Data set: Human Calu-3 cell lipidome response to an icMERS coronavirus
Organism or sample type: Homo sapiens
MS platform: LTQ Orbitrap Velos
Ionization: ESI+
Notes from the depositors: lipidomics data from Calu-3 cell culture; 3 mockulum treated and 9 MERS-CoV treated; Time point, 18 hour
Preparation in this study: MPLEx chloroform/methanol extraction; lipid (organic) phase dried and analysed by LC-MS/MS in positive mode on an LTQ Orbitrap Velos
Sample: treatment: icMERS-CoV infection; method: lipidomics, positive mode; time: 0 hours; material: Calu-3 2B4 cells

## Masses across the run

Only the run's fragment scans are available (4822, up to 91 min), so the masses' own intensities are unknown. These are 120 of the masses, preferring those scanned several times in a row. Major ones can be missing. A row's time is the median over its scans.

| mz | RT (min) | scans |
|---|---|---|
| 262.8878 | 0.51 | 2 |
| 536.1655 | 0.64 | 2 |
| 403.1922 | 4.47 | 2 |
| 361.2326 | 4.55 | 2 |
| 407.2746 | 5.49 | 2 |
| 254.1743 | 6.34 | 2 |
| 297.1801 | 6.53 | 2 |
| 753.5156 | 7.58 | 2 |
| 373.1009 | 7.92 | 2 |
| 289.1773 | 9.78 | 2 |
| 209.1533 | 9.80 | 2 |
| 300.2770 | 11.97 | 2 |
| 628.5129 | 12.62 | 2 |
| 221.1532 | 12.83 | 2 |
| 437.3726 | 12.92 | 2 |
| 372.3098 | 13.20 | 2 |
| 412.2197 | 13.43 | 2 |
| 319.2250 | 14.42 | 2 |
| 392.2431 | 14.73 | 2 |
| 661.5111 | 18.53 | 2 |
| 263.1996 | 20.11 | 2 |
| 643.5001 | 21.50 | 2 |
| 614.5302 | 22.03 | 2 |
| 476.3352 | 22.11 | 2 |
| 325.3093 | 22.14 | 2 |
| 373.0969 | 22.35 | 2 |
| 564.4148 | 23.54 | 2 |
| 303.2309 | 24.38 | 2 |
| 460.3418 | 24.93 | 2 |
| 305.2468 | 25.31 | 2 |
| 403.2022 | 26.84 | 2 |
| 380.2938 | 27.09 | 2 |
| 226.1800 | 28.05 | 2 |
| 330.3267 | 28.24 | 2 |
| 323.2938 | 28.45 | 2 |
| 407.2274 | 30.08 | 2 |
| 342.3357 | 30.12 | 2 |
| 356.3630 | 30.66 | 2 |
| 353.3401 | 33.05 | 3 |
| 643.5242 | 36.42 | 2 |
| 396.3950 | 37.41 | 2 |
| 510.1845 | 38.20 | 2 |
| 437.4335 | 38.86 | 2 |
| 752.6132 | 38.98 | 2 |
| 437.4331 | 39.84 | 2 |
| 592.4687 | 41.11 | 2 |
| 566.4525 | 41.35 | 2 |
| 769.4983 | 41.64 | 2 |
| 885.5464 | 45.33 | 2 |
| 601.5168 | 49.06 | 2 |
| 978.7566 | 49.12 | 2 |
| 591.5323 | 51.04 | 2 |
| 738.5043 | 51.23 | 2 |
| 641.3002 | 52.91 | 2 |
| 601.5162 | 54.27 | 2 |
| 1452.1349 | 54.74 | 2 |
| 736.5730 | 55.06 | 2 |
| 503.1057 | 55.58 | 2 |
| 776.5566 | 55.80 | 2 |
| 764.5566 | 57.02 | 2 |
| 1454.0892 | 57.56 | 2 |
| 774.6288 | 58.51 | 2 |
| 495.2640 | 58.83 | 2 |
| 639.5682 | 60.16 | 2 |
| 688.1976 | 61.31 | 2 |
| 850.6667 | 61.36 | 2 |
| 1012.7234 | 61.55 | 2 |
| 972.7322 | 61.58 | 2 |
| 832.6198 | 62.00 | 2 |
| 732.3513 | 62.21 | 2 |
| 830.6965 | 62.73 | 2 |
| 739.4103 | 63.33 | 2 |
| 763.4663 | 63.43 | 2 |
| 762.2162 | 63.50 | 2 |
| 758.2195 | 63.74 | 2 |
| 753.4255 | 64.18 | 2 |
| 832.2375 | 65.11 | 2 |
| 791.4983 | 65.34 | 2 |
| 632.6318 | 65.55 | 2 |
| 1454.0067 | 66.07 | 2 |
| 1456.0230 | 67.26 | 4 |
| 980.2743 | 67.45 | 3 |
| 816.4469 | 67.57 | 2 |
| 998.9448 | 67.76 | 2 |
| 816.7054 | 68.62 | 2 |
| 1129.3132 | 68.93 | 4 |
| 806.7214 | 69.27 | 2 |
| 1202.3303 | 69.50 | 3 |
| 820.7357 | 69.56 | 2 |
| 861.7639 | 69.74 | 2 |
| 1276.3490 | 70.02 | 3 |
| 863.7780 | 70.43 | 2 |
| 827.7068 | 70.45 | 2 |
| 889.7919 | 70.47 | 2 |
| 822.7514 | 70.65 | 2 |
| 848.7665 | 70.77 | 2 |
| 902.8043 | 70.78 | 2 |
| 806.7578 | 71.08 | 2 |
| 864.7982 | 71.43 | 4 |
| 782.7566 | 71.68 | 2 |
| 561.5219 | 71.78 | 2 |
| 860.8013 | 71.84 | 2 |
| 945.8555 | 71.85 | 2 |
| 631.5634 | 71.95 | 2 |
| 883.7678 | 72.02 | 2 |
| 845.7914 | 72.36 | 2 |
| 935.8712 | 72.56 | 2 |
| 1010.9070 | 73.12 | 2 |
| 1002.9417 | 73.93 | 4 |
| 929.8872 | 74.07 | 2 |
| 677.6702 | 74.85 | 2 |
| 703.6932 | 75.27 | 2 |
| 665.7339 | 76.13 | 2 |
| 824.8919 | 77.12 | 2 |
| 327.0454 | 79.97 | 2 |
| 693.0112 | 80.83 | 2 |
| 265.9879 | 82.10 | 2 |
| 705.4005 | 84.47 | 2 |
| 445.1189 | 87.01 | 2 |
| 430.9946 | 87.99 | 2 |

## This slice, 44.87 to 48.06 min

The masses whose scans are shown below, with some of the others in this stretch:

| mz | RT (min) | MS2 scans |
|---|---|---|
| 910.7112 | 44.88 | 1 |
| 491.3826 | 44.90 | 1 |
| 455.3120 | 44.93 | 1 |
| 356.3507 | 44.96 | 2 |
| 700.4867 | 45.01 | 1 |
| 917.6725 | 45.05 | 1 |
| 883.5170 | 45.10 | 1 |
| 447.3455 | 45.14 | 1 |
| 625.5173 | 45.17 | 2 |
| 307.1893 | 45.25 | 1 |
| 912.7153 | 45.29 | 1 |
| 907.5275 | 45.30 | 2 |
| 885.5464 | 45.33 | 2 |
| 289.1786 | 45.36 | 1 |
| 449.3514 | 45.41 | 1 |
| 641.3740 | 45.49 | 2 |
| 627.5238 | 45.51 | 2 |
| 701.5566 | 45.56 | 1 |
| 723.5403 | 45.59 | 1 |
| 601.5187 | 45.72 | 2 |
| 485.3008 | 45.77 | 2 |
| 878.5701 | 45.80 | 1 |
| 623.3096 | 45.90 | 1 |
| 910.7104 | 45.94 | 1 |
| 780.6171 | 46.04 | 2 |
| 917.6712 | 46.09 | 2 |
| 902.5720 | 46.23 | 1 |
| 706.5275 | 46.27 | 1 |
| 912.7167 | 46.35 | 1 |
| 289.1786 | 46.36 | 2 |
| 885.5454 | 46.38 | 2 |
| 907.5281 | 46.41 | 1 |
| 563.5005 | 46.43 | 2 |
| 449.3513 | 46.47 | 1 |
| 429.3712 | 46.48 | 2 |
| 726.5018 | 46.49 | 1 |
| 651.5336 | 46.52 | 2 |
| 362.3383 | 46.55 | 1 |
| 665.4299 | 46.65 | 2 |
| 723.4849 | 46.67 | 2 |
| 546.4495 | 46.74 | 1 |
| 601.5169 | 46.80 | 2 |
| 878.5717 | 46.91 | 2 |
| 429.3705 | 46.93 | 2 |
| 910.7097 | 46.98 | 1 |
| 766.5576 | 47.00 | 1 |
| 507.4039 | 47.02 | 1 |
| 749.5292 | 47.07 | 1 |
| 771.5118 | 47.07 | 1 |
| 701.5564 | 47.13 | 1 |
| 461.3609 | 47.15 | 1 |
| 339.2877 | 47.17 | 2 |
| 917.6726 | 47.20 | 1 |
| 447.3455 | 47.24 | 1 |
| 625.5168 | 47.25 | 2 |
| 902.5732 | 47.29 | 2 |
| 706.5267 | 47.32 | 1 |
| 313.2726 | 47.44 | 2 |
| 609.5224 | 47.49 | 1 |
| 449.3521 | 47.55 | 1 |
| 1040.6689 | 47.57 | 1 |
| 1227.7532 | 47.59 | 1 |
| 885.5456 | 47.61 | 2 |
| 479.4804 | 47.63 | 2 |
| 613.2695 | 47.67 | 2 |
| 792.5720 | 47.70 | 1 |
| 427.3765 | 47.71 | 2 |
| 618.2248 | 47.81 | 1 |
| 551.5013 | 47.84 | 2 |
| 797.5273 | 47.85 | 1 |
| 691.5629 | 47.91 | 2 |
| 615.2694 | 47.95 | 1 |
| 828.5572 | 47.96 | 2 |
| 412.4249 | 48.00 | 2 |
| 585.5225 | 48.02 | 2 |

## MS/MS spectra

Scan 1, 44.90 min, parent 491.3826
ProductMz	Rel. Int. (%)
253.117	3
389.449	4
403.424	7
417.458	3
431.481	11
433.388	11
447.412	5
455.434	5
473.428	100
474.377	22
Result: Best ion formula, uncertain: C29H51N2O4+. This scan alone may not settle the call. Much of the strong signal is not assigned to this ion.

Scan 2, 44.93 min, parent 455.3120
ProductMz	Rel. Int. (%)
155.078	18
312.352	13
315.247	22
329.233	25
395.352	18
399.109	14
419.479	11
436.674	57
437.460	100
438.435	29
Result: Best ion formula, uncertain: C27H44NaO4+. Another ion of the same compound would help confirm this.

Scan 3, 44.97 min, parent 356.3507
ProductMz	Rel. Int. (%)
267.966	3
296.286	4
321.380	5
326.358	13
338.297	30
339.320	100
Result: Best ion formula, uncertain: C22H46NO2+.

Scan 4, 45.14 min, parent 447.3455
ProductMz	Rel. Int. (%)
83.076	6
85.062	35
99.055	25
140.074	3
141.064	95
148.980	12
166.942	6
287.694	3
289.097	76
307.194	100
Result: Best ion formula, uncertain: C28H47O4+. Much of the strong signal is not assigned to this ion.

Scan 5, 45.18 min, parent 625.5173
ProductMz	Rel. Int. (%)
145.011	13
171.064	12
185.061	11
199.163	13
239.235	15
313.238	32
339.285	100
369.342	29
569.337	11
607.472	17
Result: Best ion formula, uncertain: C41H69O4+. This scan alone may not settle the call. Much of the strong signal is not assigned to this ion.

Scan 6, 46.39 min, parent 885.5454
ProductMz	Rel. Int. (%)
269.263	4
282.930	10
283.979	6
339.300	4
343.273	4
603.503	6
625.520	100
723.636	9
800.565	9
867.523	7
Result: Probably PI 38:5, C47H81O13P, as [M+H]+. Confidence 0.74.
Peak assignments: 625.520 C41H69O4+

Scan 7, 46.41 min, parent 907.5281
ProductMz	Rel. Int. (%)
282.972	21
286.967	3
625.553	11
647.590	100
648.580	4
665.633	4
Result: Elutes with scan 6, and together they fit one molecule, C47H81O13P, as [M+H]+ there and [M+Na]+ here. That would make the ion C47H81NaO13P+.

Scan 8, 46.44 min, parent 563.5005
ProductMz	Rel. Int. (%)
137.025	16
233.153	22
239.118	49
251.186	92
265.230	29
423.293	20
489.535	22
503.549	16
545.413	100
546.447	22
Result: Ion formula C36H67O4+; adduct and structure open. This scan alone may not settle the call. Much of the strong signal is not assigned to this ion.

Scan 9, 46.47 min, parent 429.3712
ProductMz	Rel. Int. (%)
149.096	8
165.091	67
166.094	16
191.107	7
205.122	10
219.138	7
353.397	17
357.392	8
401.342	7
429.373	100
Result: Ion formula C29H49O2+; adduct and structure open. Confidence 0.92. Class: Prenol lipids.
Peak assignments: 149.096 C10H13O+; 165.091 C10H13O2+; 191.107 C12H15O2+; 205.122 C13H17O2+; 219.138 C14H19O2+; 401.342 C27H45O2+ (C2H4 lost); 429.373 C29H49O2+ (precursor)

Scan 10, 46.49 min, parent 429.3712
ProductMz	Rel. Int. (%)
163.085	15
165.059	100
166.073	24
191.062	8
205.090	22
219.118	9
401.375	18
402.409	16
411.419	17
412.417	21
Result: Ion formula C29H49O2+; adduct and structure open. This scan alone may not settle the call. Much of the strong signal is not assigned to this ion.

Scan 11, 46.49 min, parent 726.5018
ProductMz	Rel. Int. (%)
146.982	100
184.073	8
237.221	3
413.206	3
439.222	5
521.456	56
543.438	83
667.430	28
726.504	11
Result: Likely formula C38H74NO8P ([M+Na]+, ion C38H74NNaO8P+). Confidence 0.87. Class: Glycerophospholipids.
Peak assignments: 146.982 C2H5NaO4P+; 439.222 C21H37NaO6P+; 667.430 C35H65NaO8P+ (C3H9N lost); 726.504 C38H74NNaO8P+ (precursor)

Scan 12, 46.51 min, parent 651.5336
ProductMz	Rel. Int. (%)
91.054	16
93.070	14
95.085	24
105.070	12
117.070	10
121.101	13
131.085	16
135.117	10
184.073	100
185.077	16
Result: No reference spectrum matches. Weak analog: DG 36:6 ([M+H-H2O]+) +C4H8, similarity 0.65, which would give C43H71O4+. Candidate ion formulas, none certain: C43H71O4+ 0.72. The first would be C43H70O4 as [M+H]+. Assuming C43H71O4+: assigned ions: 135.117 C10H15+, 131.085 C10H11+, 121.101 C9H13+, 117.070 C9H9+, 105.070 C8H9+, 95.085 C7H11+, 93.070 C7H9+, 91.054 C7H7+.

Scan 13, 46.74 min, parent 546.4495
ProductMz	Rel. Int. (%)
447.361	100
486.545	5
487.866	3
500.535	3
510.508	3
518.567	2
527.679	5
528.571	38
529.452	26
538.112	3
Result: Best ion formula, uncertain: C34H60NO4+. Confidence 0.55.
Peak assignments: 447.361 C32H47O+

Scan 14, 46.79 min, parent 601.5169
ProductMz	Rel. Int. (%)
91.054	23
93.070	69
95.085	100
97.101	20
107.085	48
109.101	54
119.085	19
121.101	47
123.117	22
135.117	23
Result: Likely formula C39H70O5 ([M+H-H2O]+, ion C39H69O4+). Confidence 0.96. Class: Glycerolipids.
Peak assignments: 91.054 C7H7+; 93.070 C7H9+; 95.085 C7H11+; 97.101 C7H13+; 107.085 C8H11+; 109.101 C8H13+; 119.085 C9H11+; 121.101 C9H13+; 123.117 C9H15+; 135.117 C10H15+

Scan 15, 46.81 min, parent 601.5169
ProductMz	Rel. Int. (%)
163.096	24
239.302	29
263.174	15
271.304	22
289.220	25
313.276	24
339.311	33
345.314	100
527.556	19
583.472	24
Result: Best ion formula, uncertain: C39H69O4+.

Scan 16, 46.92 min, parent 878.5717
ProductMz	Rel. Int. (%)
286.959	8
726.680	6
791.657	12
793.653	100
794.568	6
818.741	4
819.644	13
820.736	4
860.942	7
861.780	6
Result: Best ion formula, uncertain: C45H85NO13P+. Another ion of the same compound would help confirm this. Much of the strong signal is not assigned to this ion.

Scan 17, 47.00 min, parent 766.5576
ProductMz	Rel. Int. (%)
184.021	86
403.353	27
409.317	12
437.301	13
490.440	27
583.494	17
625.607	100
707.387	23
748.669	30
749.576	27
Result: Best ion formula, uncertain: C40H81NO10P+.

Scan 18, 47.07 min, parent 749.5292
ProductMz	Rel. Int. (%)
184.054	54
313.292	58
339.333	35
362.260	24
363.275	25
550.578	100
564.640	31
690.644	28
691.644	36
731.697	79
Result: Best ion formula, uncertain: C40H78O10P+. This scan alone may not settle the call.

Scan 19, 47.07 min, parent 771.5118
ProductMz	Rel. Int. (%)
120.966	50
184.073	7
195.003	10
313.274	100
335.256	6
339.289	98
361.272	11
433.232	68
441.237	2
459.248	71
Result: Best ion formula, uncertain: C40H77NaO10P+.
Peak assignments: 195.003 C3H9NaO6P+; 313.274 C19H37O3+; 335.256 C19H36NaO3+; 339.289 C21H39O3+; 361.272 C21H38NaO3+; 433.232 C19H39NaO7P+; 459.248 C21H41NaO7P+

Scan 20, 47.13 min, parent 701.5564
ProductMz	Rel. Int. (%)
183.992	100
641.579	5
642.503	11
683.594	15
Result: Likely formula C39H77N2O6P ([M+H]+, ion C39H78N2O6P+). This scan alone may not settle the call. Confidence 0.79.
Peak assignments: 183.992 C7H5O4P+•

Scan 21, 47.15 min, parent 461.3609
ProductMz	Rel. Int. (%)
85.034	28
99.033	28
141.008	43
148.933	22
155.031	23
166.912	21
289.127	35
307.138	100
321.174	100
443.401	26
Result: Best ion formula, uncertain: C29H49O4+. This scan alone may not settle the call. Much of the strong signal is not assigned to this ion.

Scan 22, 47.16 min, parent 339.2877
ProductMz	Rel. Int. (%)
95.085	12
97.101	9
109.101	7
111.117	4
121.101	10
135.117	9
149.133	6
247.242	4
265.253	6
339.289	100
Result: Likely formula C21H40O4 ([M+H-H2O]+, ion C21H39O3+). Confidence 0.84.
Peak assignments: 95.085 C7H11+; 97.101 C7H13+; 109.101 C8H13+; 111.117 C8H15+; 121.101 C9H13+; 135.117 C10H15+; 149.133 C11H17+; 247.242 C18H31+ (C3H8O3 lost); 265.253 C18H33O+ (C3H6O2 lost); 339.289 C21H39O3+ (precursor)

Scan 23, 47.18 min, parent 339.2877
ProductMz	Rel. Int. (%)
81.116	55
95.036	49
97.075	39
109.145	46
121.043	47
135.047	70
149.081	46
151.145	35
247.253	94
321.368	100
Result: Ion formula C21H39O3+; adduct and structure open. This scan alone may not settle the call. Much of the strong signal is not assigned to this ion.

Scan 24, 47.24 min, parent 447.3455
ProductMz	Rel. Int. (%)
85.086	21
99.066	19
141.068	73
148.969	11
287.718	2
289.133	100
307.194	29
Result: Best ion formula, uncertain: C28H47O4+. This scan alone may not settle the call. Much of the strong signal is not assigned to this ion.

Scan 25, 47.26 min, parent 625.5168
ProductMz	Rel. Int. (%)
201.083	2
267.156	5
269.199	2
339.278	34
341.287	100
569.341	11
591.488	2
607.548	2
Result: Ion formula C41H69O4+; adduct and structure open. This scan alone may not settle the call. Much of the strong signal is not assigned to this ion.

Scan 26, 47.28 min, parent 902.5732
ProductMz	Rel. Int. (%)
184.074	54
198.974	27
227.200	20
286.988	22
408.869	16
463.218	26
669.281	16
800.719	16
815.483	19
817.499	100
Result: Best ion formula, uncertain: C47H85NO13P+. This scan alone may not settle the call.

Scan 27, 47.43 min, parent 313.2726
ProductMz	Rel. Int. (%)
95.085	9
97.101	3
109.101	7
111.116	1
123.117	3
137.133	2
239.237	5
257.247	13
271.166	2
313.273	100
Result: Ion formula C19H37O3+; adduct and structure open. Confidence 1.00. Class: Glycerolipids.
Peak assignments: 95.085 C7H11+; 97.101 C7H13+; 109.101 C8H13+; 111.116 C8H15+; 123.117 C9H15+; 137.133 C10H17+; 239.237 C16H31O+ (C3H6O2 lost); 257.247 C16H33O2+ (C3H4O lost); 313.273 C19H37O3+ (precursor)

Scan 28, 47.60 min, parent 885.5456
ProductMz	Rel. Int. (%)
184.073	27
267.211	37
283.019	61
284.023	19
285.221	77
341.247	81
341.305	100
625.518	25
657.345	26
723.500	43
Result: Likely formula C47H81O13P ([M+H]+, ion C47H82O13P+). Confidence 0.92. Class: Glycerophospholipids.
Peak assignments: 267.211 C20H27+; 285.221 C20H29O+; 341.305 C21H41O3+

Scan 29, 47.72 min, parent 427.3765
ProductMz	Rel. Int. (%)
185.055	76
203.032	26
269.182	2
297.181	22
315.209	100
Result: Ion formula C26H51O4+; adduct and structure open. This scan alone may not settle the call. Much of the strong signal is not assigned to this ion.

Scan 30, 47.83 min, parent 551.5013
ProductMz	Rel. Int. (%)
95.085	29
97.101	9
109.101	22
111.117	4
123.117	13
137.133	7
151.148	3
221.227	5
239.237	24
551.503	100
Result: Ion formula C35H67O4+; adduct and structure open. Confidence 1.00. Class: Glycerolipids.
Peak assignments: 95.085 C7H11+; 97.101 C7H13+; 109.101 C8H13+; 111.117 C8H15+; 123.117 C9H15+; 137.133 C10H17+; 151.148 C11H19+; 221.227 C16H29+; 239.237 C16H31O+; 551.503 C35H67O4+ (precursor)

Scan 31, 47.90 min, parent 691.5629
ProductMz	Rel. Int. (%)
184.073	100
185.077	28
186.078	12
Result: Likely inorganic or metal-containing ion. This scan alone may not settle the call. Confidence 0.78.

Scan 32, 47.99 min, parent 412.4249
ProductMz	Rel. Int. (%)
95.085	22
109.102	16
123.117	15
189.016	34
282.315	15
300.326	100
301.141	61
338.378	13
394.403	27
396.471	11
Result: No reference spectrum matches. No confident formula. Low-mass fragments fit 123.117 C9H15+, 109.102 C8H13+, 95.085 C7H11+.

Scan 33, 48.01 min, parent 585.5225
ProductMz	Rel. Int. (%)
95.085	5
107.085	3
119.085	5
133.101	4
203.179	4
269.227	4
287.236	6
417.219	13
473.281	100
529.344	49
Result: Best ion formula, uncertain: C39H69O3+. This scan alone may not settle the call. Much of the strong signal is not assigned to this ion.

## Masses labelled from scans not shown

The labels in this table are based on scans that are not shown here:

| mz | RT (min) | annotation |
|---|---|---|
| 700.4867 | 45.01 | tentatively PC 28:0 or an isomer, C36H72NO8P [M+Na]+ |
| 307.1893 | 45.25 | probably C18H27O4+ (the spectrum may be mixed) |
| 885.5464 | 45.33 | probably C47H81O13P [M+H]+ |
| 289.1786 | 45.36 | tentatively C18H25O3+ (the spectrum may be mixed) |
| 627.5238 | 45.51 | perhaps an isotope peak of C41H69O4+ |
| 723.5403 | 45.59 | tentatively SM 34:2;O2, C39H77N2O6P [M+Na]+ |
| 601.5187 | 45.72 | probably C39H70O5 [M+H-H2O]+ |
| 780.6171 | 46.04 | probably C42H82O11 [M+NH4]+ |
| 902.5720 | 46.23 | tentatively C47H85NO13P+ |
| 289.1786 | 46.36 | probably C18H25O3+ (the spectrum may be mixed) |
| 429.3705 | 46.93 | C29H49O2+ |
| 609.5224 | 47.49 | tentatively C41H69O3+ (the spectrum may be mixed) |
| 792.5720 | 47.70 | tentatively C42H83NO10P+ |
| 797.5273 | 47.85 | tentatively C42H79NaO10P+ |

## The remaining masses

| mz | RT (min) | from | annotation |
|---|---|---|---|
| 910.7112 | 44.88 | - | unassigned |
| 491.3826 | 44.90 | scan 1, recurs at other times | tentatively C29H51N2O4+ (the spectrum may be mixed) (perhaps background, or a peak's tail) |
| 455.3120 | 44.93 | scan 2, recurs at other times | tentatively C27H44NaO4+ (perhaps background, or a peak's tail) |
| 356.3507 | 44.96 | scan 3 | tentatively C22H46NO2+ |
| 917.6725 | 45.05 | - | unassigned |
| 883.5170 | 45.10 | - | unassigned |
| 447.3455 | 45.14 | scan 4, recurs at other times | tentatively C28H47O4+ (the spectrum may be mixed) (perhaps background, or a peak's tail) |
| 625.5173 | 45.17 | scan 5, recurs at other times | tentatively C41H69O4+ (the spectrum may be mixed) (perhaps background, or a peak's tail) |
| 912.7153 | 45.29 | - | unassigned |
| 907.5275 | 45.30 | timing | probably [M+Na]+ of the molecule that gives 885.5464 (C47H81O13P) |
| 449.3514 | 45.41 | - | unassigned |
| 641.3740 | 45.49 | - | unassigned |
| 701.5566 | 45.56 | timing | probably [M+H]+ of the molecule that gives 723.5403 (tentatively SM 34:2;O2) |
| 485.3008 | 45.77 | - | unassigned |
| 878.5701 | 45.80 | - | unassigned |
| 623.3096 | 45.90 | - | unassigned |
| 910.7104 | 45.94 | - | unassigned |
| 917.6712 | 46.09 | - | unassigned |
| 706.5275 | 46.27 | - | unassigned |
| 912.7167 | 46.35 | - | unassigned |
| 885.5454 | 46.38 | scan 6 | likely PI 38:5, C47H81O13P [M+H]+ |
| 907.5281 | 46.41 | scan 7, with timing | probably [M+Na]+ of the molecule that gives 885.5454 (likely PI 38:5) |
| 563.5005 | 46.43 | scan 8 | probably C36H67O4+ (the spectrum may be mixed) |
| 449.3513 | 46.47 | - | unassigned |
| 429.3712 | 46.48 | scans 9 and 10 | C29H49O2+ |
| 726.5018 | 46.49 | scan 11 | probably C38H74NO8P [M+Na]+ |
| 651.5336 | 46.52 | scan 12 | unassigned |
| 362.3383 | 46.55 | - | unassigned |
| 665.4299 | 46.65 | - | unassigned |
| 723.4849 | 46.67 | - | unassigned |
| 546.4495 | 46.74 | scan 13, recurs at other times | tentatively C34H60NO4+ (perhaps background, or a peak's tail) |
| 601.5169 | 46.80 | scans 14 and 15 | probably C39H70O5 [M+H-H2O]+ |
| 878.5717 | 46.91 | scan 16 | tentatively C45H85NO13P+ (the spectrum may be mixed) |
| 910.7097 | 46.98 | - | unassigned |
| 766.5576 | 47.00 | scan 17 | tentatively C40H81NO10P+ |
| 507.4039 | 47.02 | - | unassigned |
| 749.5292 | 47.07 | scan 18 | tentatively C40H78O10P+ |
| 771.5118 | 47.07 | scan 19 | tentatively C40H77NaO10P+ |
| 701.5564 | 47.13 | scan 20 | probably C39H77N2O6P [M+H]+ |
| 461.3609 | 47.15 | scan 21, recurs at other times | tentatively C29H49O4+ (the spectrum may be mixed) (perhaps background, or a peak's tail) |
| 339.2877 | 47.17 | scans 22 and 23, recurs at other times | probably C21H40O4 [M+H-H2O]+ (perhaps background, or a peak's tail) |
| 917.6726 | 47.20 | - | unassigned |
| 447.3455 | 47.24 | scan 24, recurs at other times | tentatively C28H47O4+ (the spectrum may be mixed) (perhaps background, or a peak's tail) |
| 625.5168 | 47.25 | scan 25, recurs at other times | probably C41H69O4+ (the spectrum may be mixed) (perhaps background, or a peak's tail) |
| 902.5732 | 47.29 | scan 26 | tentatively C47H85NO13P+ |
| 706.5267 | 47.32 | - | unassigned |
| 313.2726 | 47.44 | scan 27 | C19H37O3+ |
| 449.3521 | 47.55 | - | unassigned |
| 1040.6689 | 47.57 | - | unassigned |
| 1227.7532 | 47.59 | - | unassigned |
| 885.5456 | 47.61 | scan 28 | probably C47H81O13P [M+H]+ |
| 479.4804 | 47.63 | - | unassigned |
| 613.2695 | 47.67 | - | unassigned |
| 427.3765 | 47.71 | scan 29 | probably C26H51O4+ (the spectrum may be mixed) |
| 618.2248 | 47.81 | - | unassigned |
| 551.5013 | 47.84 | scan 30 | C35H67O4+ |
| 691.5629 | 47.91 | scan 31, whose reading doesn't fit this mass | unassigned |
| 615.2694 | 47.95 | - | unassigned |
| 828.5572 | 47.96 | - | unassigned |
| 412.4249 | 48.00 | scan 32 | unassigned |
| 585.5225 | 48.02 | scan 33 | tentatively C39H69O3+ (the spectrum may be mixed) |

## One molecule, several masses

- At 45.33 min, 2 masses probably come from one molecule, C47H81O13P: 885.5464 [M+H]+ and 907.5275 [M+Na]+.
- At 45.59 min, 2 masses probably come from one molecule, tentatively SM 34:2;O2 (C39H77N2O6P): 723.5403 [M+Na]+ and 701.5566 [M+H]+.
- At 46.38 min, 2 masses probably come from one molecule, likely PI 38:5 (C47H81O13P): 885.5454 [M+H]+ and 907.5281 [M+Na]+.